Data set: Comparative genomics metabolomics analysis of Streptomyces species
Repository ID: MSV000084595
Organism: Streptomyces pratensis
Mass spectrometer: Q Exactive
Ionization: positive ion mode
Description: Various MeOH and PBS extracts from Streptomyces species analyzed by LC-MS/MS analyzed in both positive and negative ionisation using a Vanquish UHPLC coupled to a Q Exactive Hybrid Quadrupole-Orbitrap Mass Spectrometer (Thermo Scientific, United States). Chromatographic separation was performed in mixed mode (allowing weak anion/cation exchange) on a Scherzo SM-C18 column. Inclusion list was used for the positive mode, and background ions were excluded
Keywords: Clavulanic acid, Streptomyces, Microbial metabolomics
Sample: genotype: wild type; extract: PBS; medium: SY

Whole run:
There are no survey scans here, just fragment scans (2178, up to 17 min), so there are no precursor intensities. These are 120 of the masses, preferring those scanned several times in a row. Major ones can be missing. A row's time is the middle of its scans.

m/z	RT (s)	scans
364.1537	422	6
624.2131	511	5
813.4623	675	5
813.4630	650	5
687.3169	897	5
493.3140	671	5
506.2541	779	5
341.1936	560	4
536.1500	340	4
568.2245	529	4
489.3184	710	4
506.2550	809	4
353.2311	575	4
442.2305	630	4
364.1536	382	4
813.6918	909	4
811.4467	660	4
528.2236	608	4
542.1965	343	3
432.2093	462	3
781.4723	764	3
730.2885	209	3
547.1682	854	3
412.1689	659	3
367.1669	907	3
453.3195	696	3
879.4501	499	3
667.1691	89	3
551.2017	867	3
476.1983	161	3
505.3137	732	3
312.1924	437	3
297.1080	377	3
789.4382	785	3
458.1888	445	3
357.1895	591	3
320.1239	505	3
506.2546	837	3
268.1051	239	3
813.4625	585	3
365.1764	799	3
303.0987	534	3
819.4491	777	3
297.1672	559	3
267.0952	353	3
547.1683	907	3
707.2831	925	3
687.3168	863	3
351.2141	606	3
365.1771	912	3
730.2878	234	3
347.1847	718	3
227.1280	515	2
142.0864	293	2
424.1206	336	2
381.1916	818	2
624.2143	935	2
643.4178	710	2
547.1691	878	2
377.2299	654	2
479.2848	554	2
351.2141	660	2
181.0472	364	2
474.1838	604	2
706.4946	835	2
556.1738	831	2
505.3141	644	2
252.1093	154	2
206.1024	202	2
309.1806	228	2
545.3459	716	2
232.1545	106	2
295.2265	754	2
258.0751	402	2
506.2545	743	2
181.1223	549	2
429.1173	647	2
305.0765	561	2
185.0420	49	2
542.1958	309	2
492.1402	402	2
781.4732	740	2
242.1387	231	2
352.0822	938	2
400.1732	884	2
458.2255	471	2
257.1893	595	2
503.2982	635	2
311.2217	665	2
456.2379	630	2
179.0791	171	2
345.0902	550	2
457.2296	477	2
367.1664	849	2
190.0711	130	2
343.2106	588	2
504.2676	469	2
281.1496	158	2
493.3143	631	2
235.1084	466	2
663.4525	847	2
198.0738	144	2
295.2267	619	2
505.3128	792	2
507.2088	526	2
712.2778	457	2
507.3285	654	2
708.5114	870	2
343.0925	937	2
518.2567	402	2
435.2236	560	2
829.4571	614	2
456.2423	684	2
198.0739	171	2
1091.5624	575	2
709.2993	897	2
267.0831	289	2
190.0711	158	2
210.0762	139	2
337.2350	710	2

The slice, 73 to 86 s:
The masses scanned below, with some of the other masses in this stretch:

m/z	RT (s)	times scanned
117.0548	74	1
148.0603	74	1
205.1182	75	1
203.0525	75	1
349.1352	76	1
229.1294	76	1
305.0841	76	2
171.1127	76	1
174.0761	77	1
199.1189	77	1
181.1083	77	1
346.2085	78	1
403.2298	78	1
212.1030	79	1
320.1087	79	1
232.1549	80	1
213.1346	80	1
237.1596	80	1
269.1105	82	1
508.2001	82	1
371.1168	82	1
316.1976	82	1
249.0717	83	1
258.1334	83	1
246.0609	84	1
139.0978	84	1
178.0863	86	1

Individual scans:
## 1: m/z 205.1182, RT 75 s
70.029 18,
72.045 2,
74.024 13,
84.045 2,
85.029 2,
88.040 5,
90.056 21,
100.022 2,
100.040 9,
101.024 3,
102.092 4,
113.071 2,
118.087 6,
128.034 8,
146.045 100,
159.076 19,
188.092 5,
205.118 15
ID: Best ion formula, uncertain: C8H17N2O4+. (p = 0.88).
Annotated peaks: 70.029 = C3H4NO+; 74.024 = C2H4NO2+; 88.040 = C3H6NO2+; 90.056 = C3H8NO2+; 100.040 = C4H6NO2+; 118.087 = C5H12NO2+; 128.034 = C5H6NO3+; 146.045 = C5H8NO4+; 159.076 = C6H11N2O3+; 188.092 = C8H14NO4+; 205.118 = C8H17N2O4+ (precursor)

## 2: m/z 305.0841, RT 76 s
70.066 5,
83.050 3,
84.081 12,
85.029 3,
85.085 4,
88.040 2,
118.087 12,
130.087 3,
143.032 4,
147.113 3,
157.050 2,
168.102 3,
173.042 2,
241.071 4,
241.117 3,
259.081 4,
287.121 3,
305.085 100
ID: Neutral losses: C5H8O4 to 173.042, C6H10O5 to 143.032. Fragments with one fitting formula: 130.087 C6H12NO2+, 118.087 C5H12NO2+, 88.040 C3H6NO2+, 85.029 C4H5O2+, 84.081 C5H10N+, 83.050 C5H7O+.

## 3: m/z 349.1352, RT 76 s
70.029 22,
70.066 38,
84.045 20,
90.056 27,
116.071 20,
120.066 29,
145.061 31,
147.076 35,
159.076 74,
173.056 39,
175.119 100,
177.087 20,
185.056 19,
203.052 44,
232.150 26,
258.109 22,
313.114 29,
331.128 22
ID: Best ion formula, uncertain: C12H21N4O8+. (p = 0.88).
Annotated peaks: 70.029 = C3H4NO+; 70.066 = C4H8N+; 84.045 = C4H6NO+; 90.056 = C3H8NO2+; 116.071 = C5H10NO2+; 120.066 = C4H10NO3+; 145.061 = C5H9N2O3+; 147.076 = C5H11N2O3+; 159.076 = C6H11N2O3+; 173.056 = C6H9N2O4+; 175.119 = C6H15N4O2+; 177.087 = C6H13N2O4+; 185.056 = C7H9N2O4+; 203.052 = C3H11N2O8+; 258.109 = C10H16N3O5+; 313.114 = C12H17N4O6+

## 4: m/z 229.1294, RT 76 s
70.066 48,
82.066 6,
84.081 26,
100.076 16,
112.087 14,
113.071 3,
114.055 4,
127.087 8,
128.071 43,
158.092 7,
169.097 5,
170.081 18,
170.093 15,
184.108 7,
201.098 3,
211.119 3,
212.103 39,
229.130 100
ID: Composition C9H17N4O3+; not identified further. (p = 0.99). Likely class: Carboxylic acids and derivatives.
Annotated peaks: 70.066 = C4H8N+; 82.066 = C5H8N+; 84.081 = C5H10N+; 100.076 = C5H10NO+; 112.087 = C5H10N3+; 113.071 = C5H9N2O+; 114.055 = C5H8NO2+; 127.087 = C6H11N2O+; 128.071 = C6H10NO2+; 158.092 = C6H12N3O2+; 169.097 = C8H13N2O2+; 170.081 = C8H12NO3+; 170.093 = C7H12N3O2+; 184.108 = C8H14N3O2+; 201.098 = C7H13N4O3+; 211.119 = C9H15N4O2+; 212.103 = C9H14N3O3+; 229.130 = C9H17N4O3+ (precursor)

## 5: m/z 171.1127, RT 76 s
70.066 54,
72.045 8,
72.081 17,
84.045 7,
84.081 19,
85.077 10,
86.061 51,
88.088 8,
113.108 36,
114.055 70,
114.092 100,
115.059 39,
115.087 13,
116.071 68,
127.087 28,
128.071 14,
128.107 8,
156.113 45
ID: Composition C8H15N2O2+; not identified further. (p = 0.99).
Annotated peaks: 70.066 = C4H8N+; 72.045 = C3H6NO+; 72.081 = C4H10N+; 84.045 = C4H6NO+; 84.081 = C5H10N+; 85.077 = C4H9N2+; 86.061 = C4H8NO+; 113.108 = C6H13N2+; 114.055 = C5H8NO2+; 114.092 = C6H12NO+; 115.087 = C5H11N2O+; 116.071 = C5H10NO2+; 127.087 = C6H11N2O+; 128.071 = C6H10NO2+; 128.107 = C7H14NO+

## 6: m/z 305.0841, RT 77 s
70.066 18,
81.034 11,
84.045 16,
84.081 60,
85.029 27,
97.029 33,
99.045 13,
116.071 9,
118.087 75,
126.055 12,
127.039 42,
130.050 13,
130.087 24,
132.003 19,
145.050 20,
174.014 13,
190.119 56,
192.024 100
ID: Fragments with one fitting formula: 145.050 C6H9O4+, 130.087 C6H12NO2+, 130.050 C5H8NO3+, 127.039 C6H7O3+, 126.055 C6H8NO2+, 118.087 C5H12NO2+, 99.045 C5H7O2+, 97.029 C5H5O2+, 85.029 C4H5O2+, 84.081 C5H10N+, 84.045 C4H6NO+, 81.034 C5H5O+.

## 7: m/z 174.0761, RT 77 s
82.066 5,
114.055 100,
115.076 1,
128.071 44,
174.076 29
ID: C7H12NO4+; most likely C7H11NO4 as [M+H]+. No structure assigned. (p = 0.90). Likely class: Carboxylic acids and derivatives.
Annotated peaks: 82.066 = C5H8N+; 114.055 = C5H8NO2+; 128.071 = C6H10NO2+; 174.076 = C7H12NO4+ (precursor)

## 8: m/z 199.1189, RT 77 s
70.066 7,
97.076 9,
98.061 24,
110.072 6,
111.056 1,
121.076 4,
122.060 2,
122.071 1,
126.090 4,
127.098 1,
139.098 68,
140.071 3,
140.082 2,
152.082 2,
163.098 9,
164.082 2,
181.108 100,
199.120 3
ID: Composition C8H15N4O2+; not identified further. (p = 1.00).
Annotated peaks: 70.066 = C4H8N+; 97.076 = C5H9N2+; 98.061 = C5H8NO+; 110.072 = C5H8N3+; 139.098 = C6H11N4+; 163.098 = C8H11N4+; 181.108 = C8H13N4O+; 199.120 = C8H15N4O2+ (precursor)

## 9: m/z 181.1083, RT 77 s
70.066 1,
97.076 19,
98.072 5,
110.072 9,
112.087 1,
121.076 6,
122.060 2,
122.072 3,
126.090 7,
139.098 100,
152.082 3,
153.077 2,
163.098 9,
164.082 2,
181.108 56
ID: Composition C8H13N4O+; not identified further. (p = 1.00).
Annotated peaks: 97.076 = C5H9N2+; 98.072 = C4H8N3+; 110.072 = C5H8N3+; 121.076 = C7H9N2+; 139.098 = C6H11N4+; 163.098 = C8H11N4+; 181.108 = C8H13N4O+ (precursor)

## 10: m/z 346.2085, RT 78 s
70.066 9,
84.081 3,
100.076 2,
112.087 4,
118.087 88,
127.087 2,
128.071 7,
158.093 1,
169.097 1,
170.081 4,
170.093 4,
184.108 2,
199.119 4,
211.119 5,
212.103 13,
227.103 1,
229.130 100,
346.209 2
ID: Best ion formula, uncertain: C14H28N5O5+. (p = 0.79).
Annotated peaks: 70.066 = C4H8N+; 118.087 = C5H12NO2+; 128.071 = C6H10NO2+; 170.081 = C8H12NO3+; 170.093 = C7H12N3O2+; 211.119 = C9H15N4O2+; 212.103 = C9H14N3O3+; 229.130 = C9H17N4O3+; 346.209 = C14H28N5O5+ (precursor)

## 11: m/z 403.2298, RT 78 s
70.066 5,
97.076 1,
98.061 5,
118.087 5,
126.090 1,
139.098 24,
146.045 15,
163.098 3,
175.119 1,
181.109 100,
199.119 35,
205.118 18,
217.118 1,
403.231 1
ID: C16H31N6O6+; most likely C16H30N6O6 as [M+H]+. No structure assigned. This scan alone may not settle the call. (p = 0.88).
Structure candidates for C16H30N6O6 [M+H]+, most likely first: glutamylvalylarginine, CC(C)C(NC(=O)C(N)CCC(=O)O)C(=O)NC(CCCN=C(N)N)C(=O)O, p=0.33; other, p=0.67
Annotated peaks: 70.066 = C4H8N+; 98.061 = C5H8NO+; 118.087 = C5H12NO2+; 139.098 = C6H11N4+; 146.045 = C5H8NO4+; 181.109 = C8H13N4O+; 199.119 = C8H15N4O2+; 205.118 = C8H17N2O4+; 403.231 = C16H31N6O6+ (precursor)

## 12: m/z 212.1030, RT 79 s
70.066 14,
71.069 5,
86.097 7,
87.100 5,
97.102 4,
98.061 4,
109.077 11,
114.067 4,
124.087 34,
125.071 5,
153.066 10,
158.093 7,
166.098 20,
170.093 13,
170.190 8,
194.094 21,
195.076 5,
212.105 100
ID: C9H14N3O3+; most likely C9H13N3O3 as [M+H]+. No structure assigned. (p = 0.98). Likely class: Carboxylic acids and derivatives.
Structure candidates for C9H13N3O3 [M+H]+, most likely first: N-Acetyl-3-methylhistidine, CC(=O)NC(Cc1cncn1C)C(=O)O, p=0.22; N-Acetyl-1-methyl-histidine, CC(=O)NC(Cc1cn(C)cn1)C(=O)O, p=0.14; other, p=0.64
Annotated peaks: 70.066 = C4H8N+; 86.097 = C5H12N+; 97.102 = C7H13+; 98.061 = C5H8NO+; 109.077 = C6H9N2+; 114.067 = C4H8N3O+; 124.087 = C6H10N3+; 125.071 = C6H9N2O+; 153.066 = C7H9N2O2+; 158.093 = C6H12N3O2+; 166.098 = C8H12N3O+; 170.093 = C7H12N3O2+; 195.076 = C9H11N2O3+; 212.105 = C9H14N3O3+ (precursor)

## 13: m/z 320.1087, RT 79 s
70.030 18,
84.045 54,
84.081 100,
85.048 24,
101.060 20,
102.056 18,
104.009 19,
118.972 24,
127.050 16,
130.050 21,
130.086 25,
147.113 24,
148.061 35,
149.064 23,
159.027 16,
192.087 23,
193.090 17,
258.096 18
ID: C11H18N3O8+; most likely C11H17N3O8 as [M+H]+. No structure assigned. (p = 0.72).
Structure candidates for C11H17N3O8 [M+H]+, most likely first: Asp-Gly-Glu, NC(CC(=O)O)C(=O)NCC(=O)NC(CCC(=O)O)C(=O)O, p=0.21; Gly-Asp-Glu, NCC(=O)NC(CC(=O)O)C(=O)NC(CCC(=O)O)C(=O)O, p=0.05; Glutamyl-aspartyl-glycine, NC(CCC(=O)O)C(=O)NC(CC(=O)O)C(=O)NCC(=O)O, p=0.05; other, p=0.69
Annotated peaks: 70.030 = C3H4NO+; 84.045 = C4H6NO+; 84.081 = C5H10N+; 101.060 = C5H9O2+; 102.056 = C4H8NO2+; 127.050 = C5H7N2O2+; 130.050 = C5H8NO3+; 130.086 = C6H12NO2+; 147.113 = C6H15N2O2+; 148.061 = C5H10NO4+; 192.087 = C7H14NO5+

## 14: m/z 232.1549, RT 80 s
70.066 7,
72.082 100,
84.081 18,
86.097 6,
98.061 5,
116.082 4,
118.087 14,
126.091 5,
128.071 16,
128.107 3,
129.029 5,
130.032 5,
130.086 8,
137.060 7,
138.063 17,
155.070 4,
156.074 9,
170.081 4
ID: Best ion formula, uncertain: C11H22NO4+. (p = 0.89). Likely class: Carboxylic acids and derivatives.
Annotated peaks: 70.066 = C4H8N+; 72.082 = C4H10N+; 84.081 = C5H10N+; 86.097 = C5H12N+; 98.061 = C5H8NO+; 118.087 = C5H12NO2+; 126.091 = C7H12NO+; 128.071 = C6H10NO2+; 130.086 = C6H12NO2+; 137.060 = C8H9O2+; 170.081 = C8H12NO3+

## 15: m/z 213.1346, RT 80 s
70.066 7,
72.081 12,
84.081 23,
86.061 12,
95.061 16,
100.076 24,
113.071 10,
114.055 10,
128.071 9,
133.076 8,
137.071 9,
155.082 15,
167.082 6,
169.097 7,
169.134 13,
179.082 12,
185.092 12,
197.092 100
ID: Fragments with one fitting formula: 169.134 C9H17N2O+, 167.082 C8H11N2O2+, 155.082 C7H11N2O2+, 137.071 C7H9N2O+, 133.076 C8H9N2+, 128.071 C6H10NO2+, 114.055 C5H8NO2+, 113.071 C5H9N2O+, 100.076 C5H10NO+, 95.061 C5H7N2+, 86.061 C4H8NO+, 84.081 C5H10N+, 72.081 C4H10N+, 70.066 C4H8N+.

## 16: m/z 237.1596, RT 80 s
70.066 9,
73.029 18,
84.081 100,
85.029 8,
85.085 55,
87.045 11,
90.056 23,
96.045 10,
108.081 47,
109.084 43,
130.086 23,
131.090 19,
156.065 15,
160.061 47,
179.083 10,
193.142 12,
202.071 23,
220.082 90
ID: Best ion formula, uncertain: C13H21N2O2+. Much of the strong signal is not assigned to this ion.

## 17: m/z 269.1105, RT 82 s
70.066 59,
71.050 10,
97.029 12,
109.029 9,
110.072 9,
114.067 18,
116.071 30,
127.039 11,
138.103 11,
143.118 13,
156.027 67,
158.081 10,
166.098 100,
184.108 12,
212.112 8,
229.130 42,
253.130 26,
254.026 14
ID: Fragments with one fitting formula: 166.098 C8H12N3O+, 158.081 C7H12NO3+, 143.118 C7H15N2O+, 138.103 C7H12N3+, 127.039 C6H7O3+, 116.071 C5H10NO2+, 110.072 C5H8N3+, 97.029 C5H5O2+, 71.050 C4H7O+, 70.066 C4H8N+.

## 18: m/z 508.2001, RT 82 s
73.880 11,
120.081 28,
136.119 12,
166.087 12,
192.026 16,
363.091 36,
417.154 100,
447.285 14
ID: Fragments with one fitting formula: 166.087 C9H12NO2+, 120.081 C8H10N+.

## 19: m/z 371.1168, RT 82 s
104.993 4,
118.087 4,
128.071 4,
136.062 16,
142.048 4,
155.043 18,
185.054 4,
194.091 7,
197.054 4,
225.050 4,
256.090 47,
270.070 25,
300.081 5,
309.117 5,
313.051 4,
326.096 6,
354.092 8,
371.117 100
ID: Neutral losses: NH3 to 354.092, CH3NO to 326.096. Fragments with one fitting formula: 136.062 C5H6N5+, 128.071 C6H10NO2+, 118.087 C5H12NO2+. Tentative formulas, best first: C12H20N4NaO8+ 0.24.

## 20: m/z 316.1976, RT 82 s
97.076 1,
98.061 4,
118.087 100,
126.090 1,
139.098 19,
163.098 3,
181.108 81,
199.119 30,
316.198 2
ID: Tentative formulas, best first: C13H26N5O4+ 0.51. If right, neutral C13H25N5O4, [M+H]+. Assuming C13H26N5O4+: assigned ions: 199.119 C8H15N4O2+, 181.108 C8H13N4O+, 139.098 C6H11N4+, 118.087 C5H12NO2+, 98.061 C5H8NO+.

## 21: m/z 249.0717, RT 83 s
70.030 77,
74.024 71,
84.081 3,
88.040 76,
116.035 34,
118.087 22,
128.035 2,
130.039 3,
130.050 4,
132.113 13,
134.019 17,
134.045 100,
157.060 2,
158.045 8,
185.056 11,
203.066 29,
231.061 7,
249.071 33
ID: [M+H]+ of C8H12N2O7; a weak lead is Aspartyl-Aspartate, NC(CC(=O)O)C(=O)NC(CC(=O)O)C(=O)O or something close to it. (p = 0.66). Likely class: Carboxylic acids and derivatives.
Structure candidates for C8H12N2O7 [M+H]+, most likely first: Aspartyl-Aspartate, NC(CC(=O)O)C(=O)NC(CC(=O)O)C(=O)O, p=0.24; 2-((S)-3-Amino-3-carboxypropanamido)succinic acid, NC(CC(=O)NC(CC(=O)O)C(=O)O)C(=O)O, p=0.11; other, p=0.65
Annotated peaks: 70.030 = C3H4NO+; 74.024 = C2H4NO2+; 88.040 = C3H6NO2+; 116.035 = C4H6NO3+; 118.087 = C5H12NO2+; 134.045 = C4H8NO4+; 158.045 = C6H8NO4+; 185.056 = C7H9N2O4+; 203.066 = C7H11N2O5+; 249.071 = C8H13N2O7+ (precursor)

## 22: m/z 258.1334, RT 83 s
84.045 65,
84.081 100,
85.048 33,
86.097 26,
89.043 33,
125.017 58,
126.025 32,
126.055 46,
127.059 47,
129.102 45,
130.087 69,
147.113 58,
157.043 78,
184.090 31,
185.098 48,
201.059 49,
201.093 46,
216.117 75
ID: Best ion formula, uncertain: C12H20NO5+. Much of the strong signal is not assigned to this ion.

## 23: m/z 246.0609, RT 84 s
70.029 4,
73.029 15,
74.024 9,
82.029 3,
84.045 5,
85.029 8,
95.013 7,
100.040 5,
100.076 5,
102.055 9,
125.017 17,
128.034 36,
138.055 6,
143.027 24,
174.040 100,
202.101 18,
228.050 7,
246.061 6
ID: Composition C9H12NO7+; not identified further. (p = 0.99).
Annotated peaks: 73.029 = C3H5O2+; 74.024 = C2H4NO2+; 84.045 = C4H6NO+; 85.029 = C4H5O2+; 95.013 = C5H3O2+; 100.040 = C4H6NO2+; 100.076 = C5H10NO+; 102.055 = C4H8NO2+; 128.034 = C5H6NO3+; 138.055 = C7H8NO2+; 174.040 = C6H8NO5+; 228.050 = C9H10NO6+; 246.061 = C9H12NO7+ (precursor)

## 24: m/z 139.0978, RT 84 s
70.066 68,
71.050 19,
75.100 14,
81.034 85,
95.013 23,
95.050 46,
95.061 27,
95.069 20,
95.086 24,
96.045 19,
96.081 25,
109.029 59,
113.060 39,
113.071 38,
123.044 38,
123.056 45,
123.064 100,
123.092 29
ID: C6H11N4+; most likely C6H10N4 as [M+H]+. No structure assigned. Much of the strong signal is not assigned to this ion.

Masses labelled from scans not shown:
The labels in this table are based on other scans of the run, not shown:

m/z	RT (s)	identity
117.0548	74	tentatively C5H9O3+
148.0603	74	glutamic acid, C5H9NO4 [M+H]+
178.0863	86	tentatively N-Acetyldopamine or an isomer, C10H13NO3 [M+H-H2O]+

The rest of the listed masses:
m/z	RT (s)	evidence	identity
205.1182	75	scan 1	tentatively C8H17N2O4+
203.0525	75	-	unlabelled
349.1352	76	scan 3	tentatively C12H21N4O8+
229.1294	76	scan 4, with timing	probably [M+NH4]+ of the molecule that gives 212.1030 (C9H13N3O3)
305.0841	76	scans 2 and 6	unlabelled
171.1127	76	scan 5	C8H15N2O2+
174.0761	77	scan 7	probably C7H11NO4 [M+H]+
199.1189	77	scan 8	C8H15N4O2+
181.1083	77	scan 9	C8H13N4O+
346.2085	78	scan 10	tentatively C14H28N5O5+
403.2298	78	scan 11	probably C16H30N6O6 [M+H]+
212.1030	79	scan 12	probably C9H13N3O3 [M+H]+
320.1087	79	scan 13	probably C11H17N3O8 [M+H]+
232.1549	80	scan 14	tentatively C11H22NO4+
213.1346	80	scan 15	unlabelled
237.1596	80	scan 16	tentatively C13H21N2O2+ (the spectrum may be mixed)
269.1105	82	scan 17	unlabelled
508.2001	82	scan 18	unlabelled
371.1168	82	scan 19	unlabelled
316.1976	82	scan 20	unlabelled
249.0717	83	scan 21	tentatively Aspartyl-Aspartate or an isomer, C8H12N2O7 [M+H]+
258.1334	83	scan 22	tentatively C12H20NO5+ (the spectrum may be mixed)
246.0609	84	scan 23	C9H12NO7+
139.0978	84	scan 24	probably C6H10N4 [M+H]+ (the spectrum may be mixed)

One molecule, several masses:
- At 79 s, 2 masses probably come from one molecule, C9H13N3O3: 212.1030 [M+H]+ and 229.1294 [M+NH4]+.